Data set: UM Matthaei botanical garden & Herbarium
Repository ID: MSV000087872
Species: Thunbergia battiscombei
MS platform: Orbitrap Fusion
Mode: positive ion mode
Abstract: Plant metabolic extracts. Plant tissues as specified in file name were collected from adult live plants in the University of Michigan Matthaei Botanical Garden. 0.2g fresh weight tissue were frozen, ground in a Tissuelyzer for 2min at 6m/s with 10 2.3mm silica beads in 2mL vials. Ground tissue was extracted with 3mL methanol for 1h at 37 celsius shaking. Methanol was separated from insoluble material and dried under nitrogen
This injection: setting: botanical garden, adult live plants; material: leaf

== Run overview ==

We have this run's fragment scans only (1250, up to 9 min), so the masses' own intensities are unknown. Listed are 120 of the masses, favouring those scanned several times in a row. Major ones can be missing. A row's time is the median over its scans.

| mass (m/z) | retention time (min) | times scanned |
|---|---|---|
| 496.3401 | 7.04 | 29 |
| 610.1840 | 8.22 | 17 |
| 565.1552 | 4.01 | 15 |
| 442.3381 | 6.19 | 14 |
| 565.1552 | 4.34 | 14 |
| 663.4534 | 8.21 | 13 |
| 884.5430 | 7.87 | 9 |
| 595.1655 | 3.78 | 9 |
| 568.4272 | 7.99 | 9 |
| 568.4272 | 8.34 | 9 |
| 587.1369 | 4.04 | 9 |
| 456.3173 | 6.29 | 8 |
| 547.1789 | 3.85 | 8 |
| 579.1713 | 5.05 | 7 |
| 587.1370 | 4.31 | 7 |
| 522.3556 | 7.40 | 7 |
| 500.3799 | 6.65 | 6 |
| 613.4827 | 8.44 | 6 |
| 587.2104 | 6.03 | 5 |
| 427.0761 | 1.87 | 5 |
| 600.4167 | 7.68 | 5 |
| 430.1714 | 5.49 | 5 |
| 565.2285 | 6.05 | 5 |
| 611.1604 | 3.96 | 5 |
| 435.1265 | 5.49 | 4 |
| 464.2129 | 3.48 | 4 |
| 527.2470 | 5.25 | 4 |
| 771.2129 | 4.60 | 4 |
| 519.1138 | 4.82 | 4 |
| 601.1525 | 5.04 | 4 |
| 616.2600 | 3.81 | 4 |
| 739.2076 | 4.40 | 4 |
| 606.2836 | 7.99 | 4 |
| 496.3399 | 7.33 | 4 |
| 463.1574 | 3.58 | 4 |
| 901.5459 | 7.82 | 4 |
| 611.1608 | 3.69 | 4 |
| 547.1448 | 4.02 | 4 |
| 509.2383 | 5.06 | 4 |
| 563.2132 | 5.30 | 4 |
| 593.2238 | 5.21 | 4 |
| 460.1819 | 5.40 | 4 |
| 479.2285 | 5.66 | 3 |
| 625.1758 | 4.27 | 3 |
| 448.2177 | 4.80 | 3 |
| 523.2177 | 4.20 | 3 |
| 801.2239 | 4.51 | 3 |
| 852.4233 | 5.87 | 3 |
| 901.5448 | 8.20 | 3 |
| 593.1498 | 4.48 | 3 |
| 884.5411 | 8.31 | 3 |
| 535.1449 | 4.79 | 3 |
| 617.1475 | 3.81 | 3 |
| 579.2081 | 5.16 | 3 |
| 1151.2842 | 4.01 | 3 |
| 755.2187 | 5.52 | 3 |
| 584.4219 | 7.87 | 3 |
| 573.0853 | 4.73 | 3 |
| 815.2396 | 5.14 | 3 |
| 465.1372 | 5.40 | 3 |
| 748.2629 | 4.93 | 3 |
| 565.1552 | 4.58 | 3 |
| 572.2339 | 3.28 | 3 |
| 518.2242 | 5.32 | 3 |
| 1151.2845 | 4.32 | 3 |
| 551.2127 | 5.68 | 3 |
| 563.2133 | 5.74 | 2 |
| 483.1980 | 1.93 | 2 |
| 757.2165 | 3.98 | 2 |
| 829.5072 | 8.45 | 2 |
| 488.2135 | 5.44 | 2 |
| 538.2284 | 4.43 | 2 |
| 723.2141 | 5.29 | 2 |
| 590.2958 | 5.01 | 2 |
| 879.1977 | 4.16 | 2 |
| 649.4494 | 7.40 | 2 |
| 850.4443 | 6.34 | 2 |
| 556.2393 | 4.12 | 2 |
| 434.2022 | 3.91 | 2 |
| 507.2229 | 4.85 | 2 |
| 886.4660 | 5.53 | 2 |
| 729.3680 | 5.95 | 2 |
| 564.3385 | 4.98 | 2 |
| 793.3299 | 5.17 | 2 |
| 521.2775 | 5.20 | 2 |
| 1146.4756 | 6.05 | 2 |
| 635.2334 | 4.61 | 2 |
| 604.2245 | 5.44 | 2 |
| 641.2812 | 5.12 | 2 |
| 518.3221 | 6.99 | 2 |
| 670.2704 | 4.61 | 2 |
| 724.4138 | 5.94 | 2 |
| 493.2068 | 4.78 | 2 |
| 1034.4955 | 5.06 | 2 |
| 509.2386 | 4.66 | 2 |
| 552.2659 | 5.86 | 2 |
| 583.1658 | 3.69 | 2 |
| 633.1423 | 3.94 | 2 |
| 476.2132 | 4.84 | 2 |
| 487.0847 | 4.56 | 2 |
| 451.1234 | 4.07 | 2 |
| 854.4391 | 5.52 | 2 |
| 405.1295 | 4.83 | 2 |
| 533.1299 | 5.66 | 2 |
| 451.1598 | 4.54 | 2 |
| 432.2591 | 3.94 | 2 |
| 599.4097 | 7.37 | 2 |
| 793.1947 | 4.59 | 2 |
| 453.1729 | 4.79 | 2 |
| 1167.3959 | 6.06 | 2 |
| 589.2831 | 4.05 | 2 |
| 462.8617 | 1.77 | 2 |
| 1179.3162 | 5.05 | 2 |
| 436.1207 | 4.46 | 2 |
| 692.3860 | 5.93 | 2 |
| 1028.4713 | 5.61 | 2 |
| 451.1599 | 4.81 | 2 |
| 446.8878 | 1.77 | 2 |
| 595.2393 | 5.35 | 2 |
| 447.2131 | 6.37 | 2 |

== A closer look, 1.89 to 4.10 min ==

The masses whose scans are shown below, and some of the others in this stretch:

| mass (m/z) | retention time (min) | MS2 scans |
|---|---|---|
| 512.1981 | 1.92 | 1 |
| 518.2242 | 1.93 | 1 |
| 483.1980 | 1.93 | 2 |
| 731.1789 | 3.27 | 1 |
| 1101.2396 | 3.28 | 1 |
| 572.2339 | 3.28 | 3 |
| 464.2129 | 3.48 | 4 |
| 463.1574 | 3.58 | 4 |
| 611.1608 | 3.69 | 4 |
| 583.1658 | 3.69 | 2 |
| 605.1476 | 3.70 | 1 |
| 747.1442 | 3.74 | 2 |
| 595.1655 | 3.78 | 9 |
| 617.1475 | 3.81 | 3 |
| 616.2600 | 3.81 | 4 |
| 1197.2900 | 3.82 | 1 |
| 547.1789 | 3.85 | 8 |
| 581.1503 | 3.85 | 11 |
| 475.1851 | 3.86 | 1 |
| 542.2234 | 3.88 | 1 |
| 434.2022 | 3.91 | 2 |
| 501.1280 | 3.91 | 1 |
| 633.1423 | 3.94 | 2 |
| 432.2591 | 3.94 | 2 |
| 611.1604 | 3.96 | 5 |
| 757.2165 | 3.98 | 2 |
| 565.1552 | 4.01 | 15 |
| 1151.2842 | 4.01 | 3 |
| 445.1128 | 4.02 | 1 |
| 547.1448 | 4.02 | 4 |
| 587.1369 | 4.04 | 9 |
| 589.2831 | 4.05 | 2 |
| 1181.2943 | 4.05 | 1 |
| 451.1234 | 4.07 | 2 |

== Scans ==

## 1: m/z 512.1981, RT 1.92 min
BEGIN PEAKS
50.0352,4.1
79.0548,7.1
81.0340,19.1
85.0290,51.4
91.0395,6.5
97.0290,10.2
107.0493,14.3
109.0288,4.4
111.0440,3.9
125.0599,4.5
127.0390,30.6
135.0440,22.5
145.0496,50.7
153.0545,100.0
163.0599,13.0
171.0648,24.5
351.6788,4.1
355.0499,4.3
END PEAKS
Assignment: Likely formula C20H30O14 ([M+NH4]+, ion C20H34NO14+).
Annotated peaks:
- 355.0499 C11H15O13+
- 171.0648 C8H11O4+
- 163.0599 C6H11O5+
- 153.0545 C8H9O3+
- 145.0496 C6H9O4+
- 135.0440 C8H7O2+
- 127.0390 C6H7O3+
- 125.0599 C7H9O2+
- 109.0288 C6H5O2+
- 107.0493 C7H7O+
- 97.0290 C5H5O2+
- 91.0395 C3H7O3+
- 85.0290 C4H5O2+
- 81.0340 C5H5O+
- 79.0548 C6H7+

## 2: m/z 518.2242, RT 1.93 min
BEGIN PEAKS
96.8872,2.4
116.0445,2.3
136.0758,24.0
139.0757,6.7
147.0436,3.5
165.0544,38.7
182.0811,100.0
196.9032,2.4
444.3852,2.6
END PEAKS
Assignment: Formula candidates: C23H36NO12+ 0.64; C24H40NO7S2+ 0.21. If right, neutral C23H32O12, [M+NH4]+. If C23H36NO12+: assigned product ions: 182.0811 C9H12NO3+, 165.0544 C9H9O3+, 139.0757 C8H11O2+. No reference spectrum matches.

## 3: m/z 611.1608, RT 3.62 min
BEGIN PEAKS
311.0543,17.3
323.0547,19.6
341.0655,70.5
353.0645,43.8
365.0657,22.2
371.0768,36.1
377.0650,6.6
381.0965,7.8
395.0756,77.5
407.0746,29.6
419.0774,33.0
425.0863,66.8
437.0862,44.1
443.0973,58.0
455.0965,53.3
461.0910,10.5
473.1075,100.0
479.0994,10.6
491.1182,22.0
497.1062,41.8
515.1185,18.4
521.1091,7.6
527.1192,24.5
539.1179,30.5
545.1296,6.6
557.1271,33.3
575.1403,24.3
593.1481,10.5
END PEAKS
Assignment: Ion formula C27H31O16+; adduct and structure open.
Annotated peaks:
- 575.1403 C27H27O14+ (loss of 2 H2O)
- 545.1296 C26H25O13+
- 539.1179 C27H23O12+
- 527.1192 C26H23O12+
- 521.1091 C27H21O11+
- 515.1185 C25H23O12+
- 497.1062 C25H21O11+
- 491.1182 C23H23O12+
- 473.1075 C23H21O11+
- 443.0973 C22H19O10+
- 381.0965 C21H17O7+
- 371.0768 C19H15O8+
- 353.0645 C19H13O7+
- 341.0655 C18H13O7+
- 323.0547 C18H11O6+
- 311.0543 C17H11O6+

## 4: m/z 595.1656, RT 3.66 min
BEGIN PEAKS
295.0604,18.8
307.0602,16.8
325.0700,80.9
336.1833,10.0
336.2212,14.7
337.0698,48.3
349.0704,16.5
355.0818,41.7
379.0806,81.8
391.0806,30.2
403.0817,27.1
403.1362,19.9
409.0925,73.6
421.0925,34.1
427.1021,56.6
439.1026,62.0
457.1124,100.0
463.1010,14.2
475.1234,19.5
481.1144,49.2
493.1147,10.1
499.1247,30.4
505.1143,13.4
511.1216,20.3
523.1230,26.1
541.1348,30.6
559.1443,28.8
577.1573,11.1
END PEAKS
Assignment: Neutral formula C27H30O15 ([M+H]+); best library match Vicenin 2, SMILES O=c1cc(-c2ccc(O)cc2)oc2c(C3OC(CO)C(O)C(O)C3O)c(O)c(C3OC(CO)C(O)C(O)C3O)c(O)c12. Belongs to Flavonoids.
Annotated peaks:
- 559.1443 C27H27O13+ (loss of 2 H2O)
- 541.1348 C27H25O12+ (loss of 3 H2O)
- 523.1230 C27H23O11+
- 505.1143 C27H21O10+
- 499.1247 C25H23O11+
- 493.1147 C26H21O10+
- 481.1144 C25H21O10+
- 463.1010 C25H19O9+
- 457.1124 C23H21O10+
- 427.1021 C22H19O9+
- 355.0818 C19H15O7+
- 337.0698 C19H13O6+
- 325.0700 C18H13O6+
- 307.0602 C18H11O5+
- 295.0604 C17H11O5+

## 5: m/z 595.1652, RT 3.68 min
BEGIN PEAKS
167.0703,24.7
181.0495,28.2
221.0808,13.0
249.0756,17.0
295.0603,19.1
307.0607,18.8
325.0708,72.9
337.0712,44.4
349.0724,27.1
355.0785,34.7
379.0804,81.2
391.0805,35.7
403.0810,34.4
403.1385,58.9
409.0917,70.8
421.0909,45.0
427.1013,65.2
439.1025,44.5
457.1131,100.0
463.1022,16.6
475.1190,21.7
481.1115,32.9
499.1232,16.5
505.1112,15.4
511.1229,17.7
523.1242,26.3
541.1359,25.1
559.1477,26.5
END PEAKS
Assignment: Level 2: Vicenin 2 | C27H30O15 | [M+H]+ | c1(C2OC(CO)C(O)C(O)C2O)c(O)c(C2OC(CO)C(O)C(O)C2O)c2oc(-c3ccc(O)cc3)cc(=O)c2c1O Ambiguous: 5,7-dihydroxy-3-(4-hydroxyphenyl)-6,8-bis[3,4,5-trihydroxy-6-(hydroxymethyl)oxan-2-yl]chromen-4-one (O=c1c(-c2ccc(O)cc2)coc2c(C3OC(CO)C(O)C(O)C3O)c(O)c(C3OC(CO)C(O)C(O)C3O)c(O)c12) fits too. Class: Phenylpropanoids and polyketides > Flavonoids.
Annotated peaks:
- 541.1359 C27H25O12+ (loss of 3 H2O)
- 523.1242 C27H23O11+
- 511.1229 C26H23O11+
- 499.1232 C25H23O11+
- 481.1115 C25H21O10+
- 463.1022 C25H19O9+
- 457.1131 C23H21O10+
- 427.1013 C22H19O9+
- 337.0712 C19H13O6+
- 325.0708 C18H13O6+
- 307.0607 C18H11O5+
- 295.0603 C17H11O5+

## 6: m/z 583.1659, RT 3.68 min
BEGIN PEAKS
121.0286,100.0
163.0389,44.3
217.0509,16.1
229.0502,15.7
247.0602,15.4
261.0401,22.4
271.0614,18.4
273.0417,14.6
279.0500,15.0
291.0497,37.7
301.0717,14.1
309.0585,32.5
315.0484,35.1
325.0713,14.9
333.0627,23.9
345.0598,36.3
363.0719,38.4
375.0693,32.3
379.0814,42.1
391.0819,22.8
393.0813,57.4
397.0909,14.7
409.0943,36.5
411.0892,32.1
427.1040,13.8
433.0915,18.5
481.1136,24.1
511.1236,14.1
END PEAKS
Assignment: Likely formula C26H30O15 ([M+H]+, ion C26H31O15+).
Structure candidates for C26H30O15 [M+H]+, most likely first:
- O=C(CC(=O)c1c(O)c(C2OCC(O)C(O)C2O)c(O)c(C2OC(CO)C(O)C(O)C2O)c1O)c1ccc(O)cc1, p=13%
- something else, p=87%
Annotated peaks:
- 511.1236 C26H23O11+
- 481.1136 C25H21O10+
- 433.0915 C24H17O8+
- 393.0813 C18H17O10+
- 363.0719 C17H15O9+
- 345.0598 C17H13O8+
- 325.0713 C18H13O6+
- 301.0717 C16H13O6+
- 291.0497 C14H11O7+
- 279.0500 C13H11O7+
- 261.0401 C13H9O6+
- 247.0602 C13H11O5+
- 229.0502 C13H9O4+
- 163.0389 C9H7O3+
- 121.0286 C7H5O2+

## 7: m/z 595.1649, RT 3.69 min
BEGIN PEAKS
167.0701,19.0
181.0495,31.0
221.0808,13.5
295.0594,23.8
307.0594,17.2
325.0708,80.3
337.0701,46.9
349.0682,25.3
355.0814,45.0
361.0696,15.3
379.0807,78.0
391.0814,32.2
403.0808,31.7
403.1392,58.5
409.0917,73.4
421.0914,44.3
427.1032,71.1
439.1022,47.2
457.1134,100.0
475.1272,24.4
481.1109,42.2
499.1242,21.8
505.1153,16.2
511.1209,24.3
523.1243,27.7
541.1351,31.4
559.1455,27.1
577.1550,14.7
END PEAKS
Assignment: Ion formula C27H31O15+; adduct and structure open.
Annotated peaks:
- 577.1550 C27H29O14+ (loss of H2O)
- 559.1455 C27H27O13+ (loss of 2 H2O)
- 541.1351 C27H25O12+ (loss of 3 H2O)
- 523.1243 C27H23O11+
- 499.1242 C25H23O11+
- 457.1134 C23H21O10+
- 427.1032 C22H19O9+
- 403.1392 C21H23O8+
- 355.0814 C19H15O7+
- 337.0701 C19H13O6+
- 325.0708 C18H13O6+
- 307.0594 C18H11O5+
- 295.0594 C17H11O5+
- 221.0808 C12H13O4+
- 181.0495 C9H9O4+
- 167.0701 C9H11O3+

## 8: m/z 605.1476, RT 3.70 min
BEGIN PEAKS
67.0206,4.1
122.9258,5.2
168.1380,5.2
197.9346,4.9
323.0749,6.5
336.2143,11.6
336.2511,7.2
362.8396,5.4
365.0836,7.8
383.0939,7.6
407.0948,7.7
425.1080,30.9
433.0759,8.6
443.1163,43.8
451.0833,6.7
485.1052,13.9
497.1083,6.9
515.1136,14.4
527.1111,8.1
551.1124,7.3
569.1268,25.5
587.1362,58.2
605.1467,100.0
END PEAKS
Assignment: Appears at about the same time as scan 6, and together they fit one molecule, C26H30O15, as [M+H]+ there and [M+Na]+ here. Tentatively O=C(CC(=O)c1c(O)c(C2OCC(O)C(O)C2O)c(O)c(C2OC(CO)C(O)C(O)C2O)c1O)c1ccc(O)cc1 or a related isomer (C26H30O15, [M+Na]+).
Structure candidates for C26H30O15 [M+Na]+, most likely first:
- O=C(CC(=O)c1c(O)c(C2OCC(O)C(O)C2O)c(O)c(C2OC(CO)C(O)C(O)C2O)c1O)c1ccc(O)cc1, p=37%
- something else, p=63%
Annotated peaks:
- 605.1467 C26H30NaO15+ precursor
- 587.1362 C26H28NaO14+ (loss of H2O)
- 497.1083 C25H21O11+
- 485.1052 C22H22NaO11+
- 451.0833 C18H20NaO12+
- 443.1163 C17H24NaO12+
- 433.0759 C20H17O11+
- 425.1080 C19H21O11+
- 407.0948 C17H20NaO10+
- 383.0939 C15H20NaO10+
- 365.0836 C15H18NaO9+
- 323.0749 C13H16NaO8+

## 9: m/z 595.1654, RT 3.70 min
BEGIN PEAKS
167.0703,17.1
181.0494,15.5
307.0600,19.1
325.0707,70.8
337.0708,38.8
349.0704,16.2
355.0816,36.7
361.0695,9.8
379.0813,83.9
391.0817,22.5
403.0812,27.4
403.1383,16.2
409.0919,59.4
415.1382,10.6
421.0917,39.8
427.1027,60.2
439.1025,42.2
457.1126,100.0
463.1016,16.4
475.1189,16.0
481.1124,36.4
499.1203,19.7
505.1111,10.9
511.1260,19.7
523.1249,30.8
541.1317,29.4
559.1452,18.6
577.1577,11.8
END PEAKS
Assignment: [M+H]+ of Vicenin 2 (C27H30O15); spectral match. O=c1cc(-c2ccc(O)cc2)oc2c(C3OC(CO)C(O)C(O)C3O)c(O)c(C3OC(CO)C(O)C(O)C3O)c(O)c12. Belongs to Phenylpropanoids and polyketides / Flavonoids.
Annotated peaks:
- 559.1452 C27H27O13+ (loss of 2 H2O)
- 523.1249 C27H23O11+
- 481.1124 C25H21O10+
- 463.1016 C25H19O9+
- 457.1126 C23H21O10+
- 427.1027 C22H19O9+
- 355.0816 C19H15O7+
- 337.0708 C19H13O6+
- 325.0707 C18H13O6+
- 307.0600 C18H11O5+

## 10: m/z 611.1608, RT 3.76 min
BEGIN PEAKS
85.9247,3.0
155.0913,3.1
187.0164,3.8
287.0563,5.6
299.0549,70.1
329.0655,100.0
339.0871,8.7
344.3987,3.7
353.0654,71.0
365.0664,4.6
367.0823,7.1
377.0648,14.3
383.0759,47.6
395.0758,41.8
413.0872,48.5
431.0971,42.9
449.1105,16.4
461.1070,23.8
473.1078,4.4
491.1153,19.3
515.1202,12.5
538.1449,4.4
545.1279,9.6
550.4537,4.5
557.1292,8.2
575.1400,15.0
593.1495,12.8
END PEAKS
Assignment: Ion formula C27H31O16+; adduct and structure open. Likely class: Flavonoids.
Annotated peaks:
- 593.1495 C27H29O15+ (loss of H2O)
- 575.1400 C27H27O14+ (loss of 2 H2O)
- 557.1292 C27H25O13+ (loss of 3 H2O)
- 545.1279 C26H25O13+
- 515.1202 C25H23O12+
- 473.1078 C23H21O11+
- 461.1070 C22H21O11+
- 431.0971 C21H19O10+
- 413.0872 C21H17O9+
- 383.0759 C20H15O8+
- 367.0823 C20H15O7+
- 353.0654 C19H13O7+
- 339.0871 C19H15O6+
- 329.0655 C17H13O7+
- 299.0549 C16H11O6+

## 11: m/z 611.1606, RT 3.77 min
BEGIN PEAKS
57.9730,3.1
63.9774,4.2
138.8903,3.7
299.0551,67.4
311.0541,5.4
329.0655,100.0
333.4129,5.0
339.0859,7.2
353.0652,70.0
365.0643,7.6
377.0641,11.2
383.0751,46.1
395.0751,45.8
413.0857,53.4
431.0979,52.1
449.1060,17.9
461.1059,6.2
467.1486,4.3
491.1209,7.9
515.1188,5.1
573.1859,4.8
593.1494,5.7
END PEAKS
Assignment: Ion formula C27H31O16+; adduct and structure open. Likely class: Flavonoids.
Annotated peaks:
- 593.1494 C27H29O15+ (loss of H2O)
- 515.1188 C25H23O12+
- 431.0979 C21H19O10+
- 413.0857 C21H17O9+
- 383.0751 C20H15O8+
- 353.0652 C19H13O7+
- 339.0859 C19H15O6+
- 329.0655 C17H13O7+
- 311.0541 C17H11O6+
- 299.0551 C16H11O6+

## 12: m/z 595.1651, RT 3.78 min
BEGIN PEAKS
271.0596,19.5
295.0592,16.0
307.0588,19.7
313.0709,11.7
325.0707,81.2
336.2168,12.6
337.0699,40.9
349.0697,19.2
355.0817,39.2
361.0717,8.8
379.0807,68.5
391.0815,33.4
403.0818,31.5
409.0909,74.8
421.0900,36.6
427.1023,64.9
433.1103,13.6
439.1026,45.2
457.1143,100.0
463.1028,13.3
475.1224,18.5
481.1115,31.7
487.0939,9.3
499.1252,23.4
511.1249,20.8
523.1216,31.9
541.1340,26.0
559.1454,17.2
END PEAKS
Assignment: Level 2: Vicenin 2 | C27H30O15 | [M+H]+ | c1cc(-c2cc(=O)c3c(O)c(C4OC(CO)C(O)C(O)C4O)c(O)c(C4OC(CO)C(O)C(O)C4O)c3o2)ccc1O The isomer 5,7-dihydroxy-3-(4-hydroxyphenyl)-6,8-bis[3,4,5-trihydroxy-6-(hydroxymethyl)oxan-2-yl]chromen-4-one (O=c1c(-c2ccc(O)cc2)coc2c(C3OC(CO)C(O)C(O)C3O)c(O)c(C3OC(CO)C(O)C(O)C3O)c(O)c12) fits about as well. Belongs to Phenylpropanoids and polyketides > Flavonoids.
Annotated peaks:
- 559.1454 C27H27O13+ (loss of 2 H2O)
- 541.1340 C27H25O12+ (loss of 3 H2O)
- 511.1249 C26H23O11+
- 499.1252 C25H23O11+
- 481.1115 C25H21O10+
- 463.1028 C25H19O9+
- 457.1143 C23H21O10+
- 427.1023 C22H19O9+
- 355.0817 C19H15O7+
- 337.0699 C19H13O6+
- 325.0707 C18H13O6+
- 313.0709 C17H13O6+
- 295.0592 C17H11O5+

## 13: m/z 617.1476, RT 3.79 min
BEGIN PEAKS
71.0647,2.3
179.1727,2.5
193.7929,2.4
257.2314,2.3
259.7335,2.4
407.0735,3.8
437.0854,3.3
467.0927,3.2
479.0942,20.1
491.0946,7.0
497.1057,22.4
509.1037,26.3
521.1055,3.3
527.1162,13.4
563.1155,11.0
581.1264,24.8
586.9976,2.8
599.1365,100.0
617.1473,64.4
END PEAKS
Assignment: Elutes with scan 4, and together they fit one molecule, C27H30O15, as [M+H]+ there and [M+Na]+ here. That would make the ion C27H30NaO15+.
Annotated peaks:
- 617.1473 C27H30NaO15+ precursor
- 599.1365 C27H28NaO14+ (loss of H2O)
- 527.1162 C24H24NaO12+ (loss of C3H6O3)
- 497.1057 C23H22NaO11+
- 479.0942 C23H20NaO10+

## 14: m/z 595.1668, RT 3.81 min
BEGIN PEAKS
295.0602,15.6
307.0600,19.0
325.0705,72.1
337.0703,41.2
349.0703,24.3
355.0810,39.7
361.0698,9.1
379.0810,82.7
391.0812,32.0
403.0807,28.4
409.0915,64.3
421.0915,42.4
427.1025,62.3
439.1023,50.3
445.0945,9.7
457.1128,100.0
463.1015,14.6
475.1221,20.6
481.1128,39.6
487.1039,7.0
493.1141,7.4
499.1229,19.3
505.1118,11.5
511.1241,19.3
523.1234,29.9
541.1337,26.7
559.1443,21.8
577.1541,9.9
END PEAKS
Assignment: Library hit: Vicenin 2; C27H30O15; [M+H]+; C1(O)C(CO)OC(c2c(O)c(C3OC(CO)C(O)C(O)C3O)c(O)c3c(=O)cc(-c4ccc(O)cc4)oc23)C(O)C1O. (Flavonoids).
Annotated peaks:
- 559.1443 C27H27O13+ (loss of 2 H2O)
- 541.1337 C27H25O12+ (loss of 3 H2O)
- 523.1234 C27H23O11+
- 511.1241 C26H23O11+
- 505.1118 C27H21O10+
- 499.1229 C25H23O11+
- 493.1141 C26H21O10+
- 481.1128 C25H21O10+
- 463.1015 C25H19O9+
- 457.1128 C23H21O10+
- 427.1025 C22H19O9+
- 355.0810 C19H15O7+
- 337.0703 C19H13O6+
- 325.0705 C18H13O6+
- 307.0600 C18H11O5+
- 295.0602 C17H11O5+

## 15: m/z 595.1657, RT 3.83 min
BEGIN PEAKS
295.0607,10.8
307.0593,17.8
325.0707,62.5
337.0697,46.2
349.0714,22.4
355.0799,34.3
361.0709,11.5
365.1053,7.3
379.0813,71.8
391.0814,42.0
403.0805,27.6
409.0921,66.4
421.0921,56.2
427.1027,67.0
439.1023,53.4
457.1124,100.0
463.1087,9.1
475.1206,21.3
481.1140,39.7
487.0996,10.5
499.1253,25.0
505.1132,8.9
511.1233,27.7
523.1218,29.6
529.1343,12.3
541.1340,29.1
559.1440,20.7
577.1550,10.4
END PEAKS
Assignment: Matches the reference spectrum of Vicenin 2. Formula C27H30O15, ion [M+H]+, structure O=c1cc(-c2ccc(O)cc2)oc2c(C3OC(CO)C(O)C(O)C3O)c(O)c(C3OC(CO)C(O)C(O)C3O)c(O)c12. The spectrum does not separate it from 5,7-dihydroxy-3-(4-hydroxyphenyl)-6,8-bis[3,4,5-trihydroxy-6-(hydroxymethyl)oxan-2-yl]chromen-4-one (O=c1c(-c2ccc(O)cc2)coc2c(C3OC(CO)C(O)C(O)C3O)c(O)c(C3OC(CO)C(O)C(O)C3O)c(O)c12). Belongs to Phenylpropanoids and polyketides / Flavonoids.
Annotated peaks:
- 559.1440 C27H27O13+ (loss of 2 H2O)
- 541.1340 C27H25O12+ (loss of 3 H2O)
- 523.1218 C27H23O11+
- 511.1233 C26H23O11+
- 505.1132 C27H21O10+
- 481.1140 C25H21O10+
- 457.1124 C23H21O10+
- 427.1027 C22H19O9+
- 337.0697 C19H13O6+
- 325.0707 C18H13O6+
- 307.0593 C18H11O5+
- 295.0607 C17H11O5+

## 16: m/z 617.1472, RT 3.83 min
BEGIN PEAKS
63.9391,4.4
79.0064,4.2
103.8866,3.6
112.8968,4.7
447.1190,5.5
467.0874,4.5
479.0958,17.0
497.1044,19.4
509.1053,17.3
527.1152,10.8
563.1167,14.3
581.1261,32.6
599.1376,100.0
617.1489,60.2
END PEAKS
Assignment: Comes out with scan 4, and the two masses fit one molecule, C27H30O15, as [M+H]+ there and [M+Na]+ here. That would make the ion C27H30NaO15+.
Annotated peaks:
- 617.1489 C27H30NaO15+ precursor
- 599.1376 C27H28NaO14+ (loss of H2O)
- 527.1152 C24H24NaO12+ (loss of C3H6O3)
- 509.1053 C24H22NaO11+
- 497.1044 C23H22NaO11+

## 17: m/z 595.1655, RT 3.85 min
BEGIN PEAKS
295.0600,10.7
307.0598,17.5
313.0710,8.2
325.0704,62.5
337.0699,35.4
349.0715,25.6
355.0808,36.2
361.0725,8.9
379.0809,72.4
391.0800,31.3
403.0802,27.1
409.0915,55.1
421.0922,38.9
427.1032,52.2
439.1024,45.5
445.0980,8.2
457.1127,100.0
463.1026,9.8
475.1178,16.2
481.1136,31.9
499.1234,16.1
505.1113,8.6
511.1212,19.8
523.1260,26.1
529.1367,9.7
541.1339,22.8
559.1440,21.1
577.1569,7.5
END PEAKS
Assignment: [M+H]+ of Vicenin 2 (C27H30O15); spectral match. O=c1cc(-c2ccc(O)cc2)oc2c(C3OC(CO)C(O)C(O)C3O)c(O)c(C3OC(CO)C(O)C(O)C3O)c(O)c12 Alternative with the same formula: 5,7-dihydroxy-3-(4-hydroxyphenyl)-6,8-bis[3,4,5-trihydroxy-6-(hydroxymethyl)oxan-2-yl]chromen-4-one (O=c1c(-c2ccc(O)cc2)coc2c(C3OC(CO)C(O)C(O)C3O)c(O)c(C3OC(CO)C(O)C(O)C3O)c(O)c12). (Phenylpropanoids and polyketides / Flavonoids).
Annotated peaks:
- 559.1440 C27H27O13+ (loss of 2 H2O)
- 541.1339 C27H25O12+ (loss of 3 H2O)
- 505.1113 C27H21O10+
- 499.1234 C25H23O11+
- 481.1136 C25H21O10+
- 463.1026 C25H19O9+
- 457.1127 C23H21O10+
- 445.0980 C18H21O13+
- 427.1032 C22H19O9+
- 355.0808 C19H15O7+
- 337.0699 C19H13O6+
- 325.0704 C18H13O6+
- 313.0710 C17H13O6+
- 307.0598 C18H11O5+
- 295.0600 C17H11O5+

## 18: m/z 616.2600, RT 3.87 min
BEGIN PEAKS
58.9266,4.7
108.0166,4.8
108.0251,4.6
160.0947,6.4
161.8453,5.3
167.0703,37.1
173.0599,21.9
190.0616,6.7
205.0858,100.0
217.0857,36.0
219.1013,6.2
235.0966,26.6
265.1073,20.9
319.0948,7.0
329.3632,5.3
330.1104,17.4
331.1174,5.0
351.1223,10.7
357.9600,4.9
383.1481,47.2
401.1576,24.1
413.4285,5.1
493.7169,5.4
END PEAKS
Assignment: Likely formula C28H38O14 ([M+NH4]+, ion C28H42NO14+). Likely class: Lignan glycosides.
Annotated peaks:
- 331.1174 C18H19O6+
- 330.1104 C18H18O6+•
- 265.1073 C14H17O5+
- 235.0966 C13H15O4+
- 219.1013 C13H15O3+
- 217.0857 C13H13O3+
- 205.0858 C12H13O3+
- 173.0599 C11H9O2+
- 167.0703 C9H11O3+

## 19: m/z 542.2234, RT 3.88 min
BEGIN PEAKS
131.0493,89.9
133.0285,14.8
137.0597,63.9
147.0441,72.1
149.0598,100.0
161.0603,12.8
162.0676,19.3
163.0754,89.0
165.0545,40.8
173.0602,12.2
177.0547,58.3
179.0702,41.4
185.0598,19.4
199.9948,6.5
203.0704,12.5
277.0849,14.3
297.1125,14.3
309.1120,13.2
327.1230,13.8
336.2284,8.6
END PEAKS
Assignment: Likely formula C25H32O12 ([M+NH4]+, ion C25H36NO12+).
Structure candidates for C25H32O12 [M+NH4]+, most likely first:
- COc1cc(C(OC2OC(CO)C(O)C(O)C2O)C(CO)Oc2ccc(C=CCO)cc2O)ccc1O, p=12%
- something else, p=88%
Annotated peaks:
- 297.1125 C18H17O4+
- 203.0704 C12H11O3+
- 185.0598 C12H9O2+
- 179.0702 C10H11O3+
- 177.0547 C10H9O3+
- 173.0602 C11H9O2+
- 165.0545 C9H9O3+
- 163.0754 C10H11O2+
- 162.0676 C10H10O2+•
- 161.0603 C10H9O2+
- 149.0598 C9H9O2+
- 147.0441 C9H7O2+
- 137.0597 C8H9O2+
- 133.0285 C8H5O2+
- 131.0493 C9H7O+

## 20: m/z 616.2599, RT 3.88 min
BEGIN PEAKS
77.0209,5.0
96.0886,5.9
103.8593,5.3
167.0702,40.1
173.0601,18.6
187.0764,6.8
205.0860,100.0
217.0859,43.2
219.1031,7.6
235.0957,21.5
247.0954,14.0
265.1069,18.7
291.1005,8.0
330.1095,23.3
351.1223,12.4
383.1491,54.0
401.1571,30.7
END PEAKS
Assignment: Likely formula C28H38O14 ([M+NH4]+, ion C28H42NO14+). Likely class: Lignan glycosides.
Annotated peaks:
- 330.1095 C18H18O6+•
- 265.1069 C14H17O5+
- 235.0957 C13H15O4+
- 217.0859 C13H13O3+
- 205.0860 C12H13O3+
- 173.0601 C11H9O2+
- 167.0702 C9H11O3+

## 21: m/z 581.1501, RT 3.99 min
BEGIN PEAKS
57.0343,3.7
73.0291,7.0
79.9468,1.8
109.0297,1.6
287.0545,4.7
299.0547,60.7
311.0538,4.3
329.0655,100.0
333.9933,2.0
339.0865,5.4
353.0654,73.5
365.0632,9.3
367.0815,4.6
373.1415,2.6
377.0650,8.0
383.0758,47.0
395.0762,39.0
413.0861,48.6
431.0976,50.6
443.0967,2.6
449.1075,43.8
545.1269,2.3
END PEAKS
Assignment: Ion formula C26H29O15+; adduct and structure open. Likely class: Flavonoids.
Annotated peaks:
- 449.1075 C21H21O11+
- 431.0976 C21H19O10+
- 413.0861 C21H17O9+
- 383.0758 C20H15O8+
- 367.0815 C20H15O7+
- 353.0654 C19H13O7+
- 339.0865 C19H15O6+
- 329.0655 C17H13O7+
- 299.0547 C16H11O6+
- 287.0545 C15H11O6+
- 73.0291 C3H5O2+

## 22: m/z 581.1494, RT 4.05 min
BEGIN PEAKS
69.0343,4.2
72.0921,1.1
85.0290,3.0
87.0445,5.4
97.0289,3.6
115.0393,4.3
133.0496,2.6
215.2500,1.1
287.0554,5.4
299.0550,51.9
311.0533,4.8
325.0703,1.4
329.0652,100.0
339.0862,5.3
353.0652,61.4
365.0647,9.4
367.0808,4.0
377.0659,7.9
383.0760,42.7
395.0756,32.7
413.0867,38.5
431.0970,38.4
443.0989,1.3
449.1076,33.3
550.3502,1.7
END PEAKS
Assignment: Ion formula C26H29O15+; adduct and structure open. Likely class: Flavonoids.
Annotated peaks:
- 449.1076 C21H21O11+
- 431.0970 C21H19O10+
- 413.0867 C21H17O9+
- 383.0760 C20H15O8+
- 353.0652 C19H13O7+
- 339.0862 C19H15O6+
- 329.0652 C17H13O7+
- 299.0550 C16H11O6+
- 287.0554 C15H11O6+
- 115.0393 C5H7O3+
- 87.0445 C4H7O2+
- 69.0343 C4H5O+

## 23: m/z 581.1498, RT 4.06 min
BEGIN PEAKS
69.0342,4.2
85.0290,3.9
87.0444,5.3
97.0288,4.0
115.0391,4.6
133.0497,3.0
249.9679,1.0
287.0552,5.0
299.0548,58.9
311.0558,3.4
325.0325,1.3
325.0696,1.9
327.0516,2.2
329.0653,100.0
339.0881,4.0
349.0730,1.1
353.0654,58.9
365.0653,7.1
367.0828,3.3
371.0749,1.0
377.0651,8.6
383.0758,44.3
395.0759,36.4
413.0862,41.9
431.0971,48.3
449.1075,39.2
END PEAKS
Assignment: Ion formula C26H29O15+; adduct and structure open. Likely class: Flavonoids.
Annotated peaks:
- 449.1075 C21H21O11+
- 431.0971 C21H19O10+
- 413.0862 C21H17O9+
- 383.0758 C20H15O8+
- 353.0654 C19H13O7+
- 329.0653 C17H13O7+
- 299.0548 C16H11O6+
- 287.0552 C15H11O6+
- 115.0391 C5H7O3+
- 97.0288 C5H5O2+
- 87.0444 C4H7O2+
- 69.0342 C4H5O+

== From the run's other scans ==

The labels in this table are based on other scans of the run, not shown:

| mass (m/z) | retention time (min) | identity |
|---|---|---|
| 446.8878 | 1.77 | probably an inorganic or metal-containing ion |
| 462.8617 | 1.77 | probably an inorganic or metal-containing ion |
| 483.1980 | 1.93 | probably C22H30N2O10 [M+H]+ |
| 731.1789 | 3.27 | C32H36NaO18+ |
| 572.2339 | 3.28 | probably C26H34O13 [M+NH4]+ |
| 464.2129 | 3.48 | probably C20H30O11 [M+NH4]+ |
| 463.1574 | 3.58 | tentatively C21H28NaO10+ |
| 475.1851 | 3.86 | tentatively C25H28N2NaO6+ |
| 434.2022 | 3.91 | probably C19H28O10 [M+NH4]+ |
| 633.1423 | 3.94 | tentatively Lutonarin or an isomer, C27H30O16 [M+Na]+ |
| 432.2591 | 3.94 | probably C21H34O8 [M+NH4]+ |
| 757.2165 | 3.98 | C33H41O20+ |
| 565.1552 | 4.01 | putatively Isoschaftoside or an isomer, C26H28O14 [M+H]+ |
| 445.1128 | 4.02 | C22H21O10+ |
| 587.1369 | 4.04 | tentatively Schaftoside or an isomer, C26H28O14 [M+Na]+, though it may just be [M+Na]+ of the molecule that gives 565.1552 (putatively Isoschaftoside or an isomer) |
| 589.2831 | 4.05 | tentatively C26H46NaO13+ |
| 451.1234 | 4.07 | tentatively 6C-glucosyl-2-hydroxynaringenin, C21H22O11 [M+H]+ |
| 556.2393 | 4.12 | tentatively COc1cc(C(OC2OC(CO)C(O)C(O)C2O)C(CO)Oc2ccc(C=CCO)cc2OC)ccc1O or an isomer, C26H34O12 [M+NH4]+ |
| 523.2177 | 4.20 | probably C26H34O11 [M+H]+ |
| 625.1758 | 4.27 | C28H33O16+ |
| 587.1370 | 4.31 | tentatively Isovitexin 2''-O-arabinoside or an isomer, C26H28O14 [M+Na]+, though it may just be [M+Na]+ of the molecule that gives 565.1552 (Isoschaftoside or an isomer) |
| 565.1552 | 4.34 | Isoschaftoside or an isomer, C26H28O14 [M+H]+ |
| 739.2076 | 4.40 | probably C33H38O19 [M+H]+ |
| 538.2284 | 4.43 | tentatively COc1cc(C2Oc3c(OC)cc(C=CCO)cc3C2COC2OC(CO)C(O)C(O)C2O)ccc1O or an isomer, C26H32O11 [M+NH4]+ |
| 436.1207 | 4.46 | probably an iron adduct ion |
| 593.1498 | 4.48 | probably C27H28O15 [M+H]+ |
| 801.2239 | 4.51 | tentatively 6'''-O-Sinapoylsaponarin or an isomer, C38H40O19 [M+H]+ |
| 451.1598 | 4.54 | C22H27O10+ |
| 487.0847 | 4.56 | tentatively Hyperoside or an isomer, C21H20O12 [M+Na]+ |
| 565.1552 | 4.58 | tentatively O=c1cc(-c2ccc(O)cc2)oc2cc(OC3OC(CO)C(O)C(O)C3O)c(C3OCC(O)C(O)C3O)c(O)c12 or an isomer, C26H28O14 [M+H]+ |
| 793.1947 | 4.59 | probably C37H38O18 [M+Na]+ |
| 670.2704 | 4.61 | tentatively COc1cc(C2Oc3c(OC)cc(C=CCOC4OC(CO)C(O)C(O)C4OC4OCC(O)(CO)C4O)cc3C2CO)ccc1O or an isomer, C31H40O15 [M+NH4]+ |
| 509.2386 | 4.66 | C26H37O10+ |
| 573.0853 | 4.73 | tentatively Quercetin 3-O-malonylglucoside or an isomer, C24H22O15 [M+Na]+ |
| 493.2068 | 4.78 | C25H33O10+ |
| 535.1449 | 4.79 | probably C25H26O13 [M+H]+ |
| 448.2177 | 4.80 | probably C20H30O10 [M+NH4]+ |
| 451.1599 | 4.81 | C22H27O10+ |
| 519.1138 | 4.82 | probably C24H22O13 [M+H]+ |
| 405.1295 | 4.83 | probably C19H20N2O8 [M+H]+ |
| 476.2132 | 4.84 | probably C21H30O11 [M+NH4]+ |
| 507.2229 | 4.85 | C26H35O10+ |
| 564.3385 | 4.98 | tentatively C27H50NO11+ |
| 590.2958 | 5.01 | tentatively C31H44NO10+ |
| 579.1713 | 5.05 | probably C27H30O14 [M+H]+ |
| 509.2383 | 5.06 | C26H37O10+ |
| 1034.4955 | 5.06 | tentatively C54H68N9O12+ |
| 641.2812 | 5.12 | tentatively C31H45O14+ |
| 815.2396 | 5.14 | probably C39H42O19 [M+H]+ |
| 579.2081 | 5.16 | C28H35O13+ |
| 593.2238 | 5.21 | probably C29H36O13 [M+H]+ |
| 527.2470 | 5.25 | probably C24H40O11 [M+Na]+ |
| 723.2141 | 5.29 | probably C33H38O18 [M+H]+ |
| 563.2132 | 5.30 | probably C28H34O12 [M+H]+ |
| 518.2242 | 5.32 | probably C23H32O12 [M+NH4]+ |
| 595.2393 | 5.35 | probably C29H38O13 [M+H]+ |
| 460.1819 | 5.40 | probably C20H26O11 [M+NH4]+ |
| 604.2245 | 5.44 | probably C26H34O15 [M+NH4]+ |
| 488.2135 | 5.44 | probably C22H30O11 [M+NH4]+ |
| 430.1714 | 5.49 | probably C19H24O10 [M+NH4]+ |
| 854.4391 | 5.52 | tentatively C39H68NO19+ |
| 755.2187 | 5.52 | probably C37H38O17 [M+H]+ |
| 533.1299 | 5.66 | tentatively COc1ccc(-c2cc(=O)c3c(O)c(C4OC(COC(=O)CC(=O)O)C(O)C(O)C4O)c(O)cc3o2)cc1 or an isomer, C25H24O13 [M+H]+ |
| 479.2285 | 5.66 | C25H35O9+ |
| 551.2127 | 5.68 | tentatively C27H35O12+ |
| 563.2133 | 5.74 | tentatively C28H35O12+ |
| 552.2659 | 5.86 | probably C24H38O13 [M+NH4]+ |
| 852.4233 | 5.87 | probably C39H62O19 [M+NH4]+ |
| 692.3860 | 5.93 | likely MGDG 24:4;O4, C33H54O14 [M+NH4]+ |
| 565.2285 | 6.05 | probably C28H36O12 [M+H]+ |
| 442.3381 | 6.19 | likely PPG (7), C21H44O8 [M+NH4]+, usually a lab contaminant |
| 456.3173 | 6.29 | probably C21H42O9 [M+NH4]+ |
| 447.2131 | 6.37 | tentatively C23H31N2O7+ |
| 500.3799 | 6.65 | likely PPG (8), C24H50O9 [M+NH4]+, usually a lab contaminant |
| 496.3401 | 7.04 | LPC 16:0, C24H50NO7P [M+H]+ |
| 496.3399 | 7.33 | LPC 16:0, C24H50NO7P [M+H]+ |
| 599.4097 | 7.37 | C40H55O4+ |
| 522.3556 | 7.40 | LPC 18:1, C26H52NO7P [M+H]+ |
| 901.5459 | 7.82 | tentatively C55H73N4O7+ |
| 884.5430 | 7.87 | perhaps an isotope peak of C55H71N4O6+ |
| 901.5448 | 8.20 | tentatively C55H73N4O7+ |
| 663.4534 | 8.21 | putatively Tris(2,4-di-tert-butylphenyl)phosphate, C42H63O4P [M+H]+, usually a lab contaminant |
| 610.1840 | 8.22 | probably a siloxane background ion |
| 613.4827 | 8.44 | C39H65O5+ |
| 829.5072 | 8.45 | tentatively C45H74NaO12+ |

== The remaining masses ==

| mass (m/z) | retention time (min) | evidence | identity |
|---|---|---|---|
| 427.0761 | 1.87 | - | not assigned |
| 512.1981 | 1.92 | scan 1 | probably C20H30O14 [M+NH4]+ |
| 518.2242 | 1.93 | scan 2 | not assigned |
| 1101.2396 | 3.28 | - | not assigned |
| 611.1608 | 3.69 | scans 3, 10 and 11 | C27H31O16+ |
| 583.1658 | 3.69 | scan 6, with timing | probably [M+H]+ of the molecule that gives 605.1476 (C26H30O15) |
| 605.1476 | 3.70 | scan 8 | tentatively O=C(CC(=O)c1c(O)c(C2OCC(O)C(O)C2O)c(O)c(C2OC(CO)C(O)C(O)C2O)c1O)c1ccc(O)cc1 or an isomer, C26H30O15 [M+Na]+ |
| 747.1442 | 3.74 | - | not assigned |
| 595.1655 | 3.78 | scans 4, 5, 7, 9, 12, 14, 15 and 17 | putatively Vicenin 2, C27H30O15 [M+H]+ |
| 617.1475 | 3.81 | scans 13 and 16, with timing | probably [M+Na]+ of the molecule that gives 595.1655 (putatively Vicenin 2) |
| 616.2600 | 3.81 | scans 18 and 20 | probably C28H38O14 [M+NH4]+ |
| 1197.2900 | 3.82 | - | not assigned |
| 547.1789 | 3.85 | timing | probably [M+Na]+ of the molecule that gives 542.2234 (C25H32O12) |
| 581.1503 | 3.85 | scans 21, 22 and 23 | C26H29O15+ |
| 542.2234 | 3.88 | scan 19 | probably C25H32O12 [M+NH4]+ |
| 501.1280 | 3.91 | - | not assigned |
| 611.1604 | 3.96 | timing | probably [M+H]+ of the molecule that gives 633.1423 (tentatively Lutonarin or an isomer) |
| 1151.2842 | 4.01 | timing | probably [2M+Na]+ of the molecule that gives 565.1552 (putatively Isoschaftoside or an isomer) |
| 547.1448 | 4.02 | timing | probably [M+H-H2O]+ of the molecule that gives 565.1552 (putatively Isoschaftoside or an isomer) |
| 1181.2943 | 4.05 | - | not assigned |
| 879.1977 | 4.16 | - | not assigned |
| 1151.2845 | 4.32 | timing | probably [2M+Na]+ of the molecule that gives 565.1552 (Isoschaftoside or an isomer) |
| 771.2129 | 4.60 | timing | probably [M+H]+ of the molecule that gives 793.1947 (C37H38O18) |
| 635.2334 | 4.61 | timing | probably [M+H-H2O]+ of the molecule that gives 670.2704 (C31H40O15) |
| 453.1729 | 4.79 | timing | probably [M+Na]+ of the molecule that gives 448.2177 (C20H30O10) |
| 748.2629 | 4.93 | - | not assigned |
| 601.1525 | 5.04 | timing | probably [M+Na]+ of the molecule that gives 579.1713 (C27H30O14) |
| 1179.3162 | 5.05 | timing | probably [2M+Na]+ of the molecule that gives 579.1713 (C27H30O14) |
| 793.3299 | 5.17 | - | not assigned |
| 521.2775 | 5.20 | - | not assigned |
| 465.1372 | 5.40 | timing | probably [M+Na]+ of the molecule that gives 460.1819 (C20H26O11) |
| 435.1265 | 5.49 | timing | probably [M+Na]+ of the molecule that gives 430.1714 (C19H24O10) |
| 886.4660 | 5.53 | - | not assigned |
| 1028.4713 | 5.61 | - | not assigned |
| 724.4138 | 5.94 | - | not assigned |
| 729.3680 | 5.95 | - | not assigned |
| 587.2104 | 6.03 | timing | probably [M+Na]+ of the molecule that gives 565.2285 (C28H36O12) |
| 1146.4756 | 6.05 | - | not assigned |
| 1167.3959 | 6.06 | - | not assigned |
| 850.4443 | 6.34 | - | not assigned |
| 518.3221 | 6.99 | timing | probably [M+Na]+ of the molecule that gives 496.3401 (LPC 16:0) |
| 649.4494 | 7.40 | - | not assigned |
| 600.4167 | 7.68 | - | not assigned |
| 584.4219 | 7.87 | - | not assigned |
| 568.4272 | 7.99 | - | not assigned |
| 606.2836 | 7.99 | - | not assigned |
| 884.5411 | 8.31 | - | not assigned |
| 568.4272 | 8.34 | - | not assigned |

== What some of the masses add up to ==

- At 3.70 min, 2 masses probably come from one molecule, tentatively O=C(CC(=O)c1c(O)c(C2OCC(O)C(O)C2O)c(O)c(C2OC(CO)C(O)C(O)C2O)c1O)c1ccc(O)cc1 or an isomer (C26H30O15): 605.1476 [M+Na]+ and 583.1658 [M+H]+.
- At 3.78 min, 2 masses probably come from one molecule, putatively Vicenin 2 (C27H30O15): 595.1655 [M+H]+ and 617.1475 [M+Na]+.
- At 3.88 min, 2 masses probably come from one molecule, C25H32O12: 542.2234 [M+NH4]+ and 547.1789 [M+Na]+.
- At 3.94 min, 2 masses probably come from one molecule, tentatively Lutonarin or an isomer (C27H30O16): 633.1423 [M+Na]+ and 611.1604 [M+H]+.
- At 4.01 min, 3 masses probably come from one molecule, putatively Isoschaftoside or an isomer (C26H28O14): 565.1552 [M+H]+, 547.1448 [M+H-H2O]+ and 1151.2842 [2M+Na]+.
- At 4.34 min, 2 masses probably come from one molecule, Isoschaftoside or an isomer (C26H28O14): 565.1552 [M+H]+ and 1151.2845 [2M+Na]+.
- At 4.59 min, 2 masses probably come from one molecule, C37H38O18: 793.1947 [M+Na]+ and 771.2129 [M+H]+.
- At 4.61 min, 2 masses probably come from one molecule, tentatively COc1cc(C2Oc3c(OC)cc(C=CCOC4OC(CO)C(O)C(O)C4OC4OCC(O)(CO)C4O)cc3C2CO)ccc1O or an isomer (C31H40O15): 670.2704 [M+NH4]+ and 635.2334 [M+H-H2O]+.
- At 4.80 min, 2 masses probably come from one molecule, C20H30O10: 448.2177 [M+NH4]+ and 453.1729 [M+Na]+.
- At 5.05 min, 3 masses probably come from one molecule, C27H30O14: 579.1713 [M+H]+, 601.1525 [M+Na]+ and 1179.3162 [2M+Na]+.
- At 5.40 min, 2 masses probably come from one molecule, C20H26O11: 460.1819 [M+NH4]+ and 465.1372 [M+Na]+.
- At 5.49 min, 2 masses probably come from one molecule, C19H24O10: 430.1714 [M+NH4]+ and 435.1265 [M+Na]+.
- At 6.05 min, 2 masses probably come from one molecule, C28H36O12: 565.2285 [M+H]+ and 587.2104 [M+Na]+.
- At 7.04 min, 2 masses probably come from one molecule, LPC 16:0 (C24H50NO7P): 496.3401 [M+H]+ and 518.3221 [M+Na]+.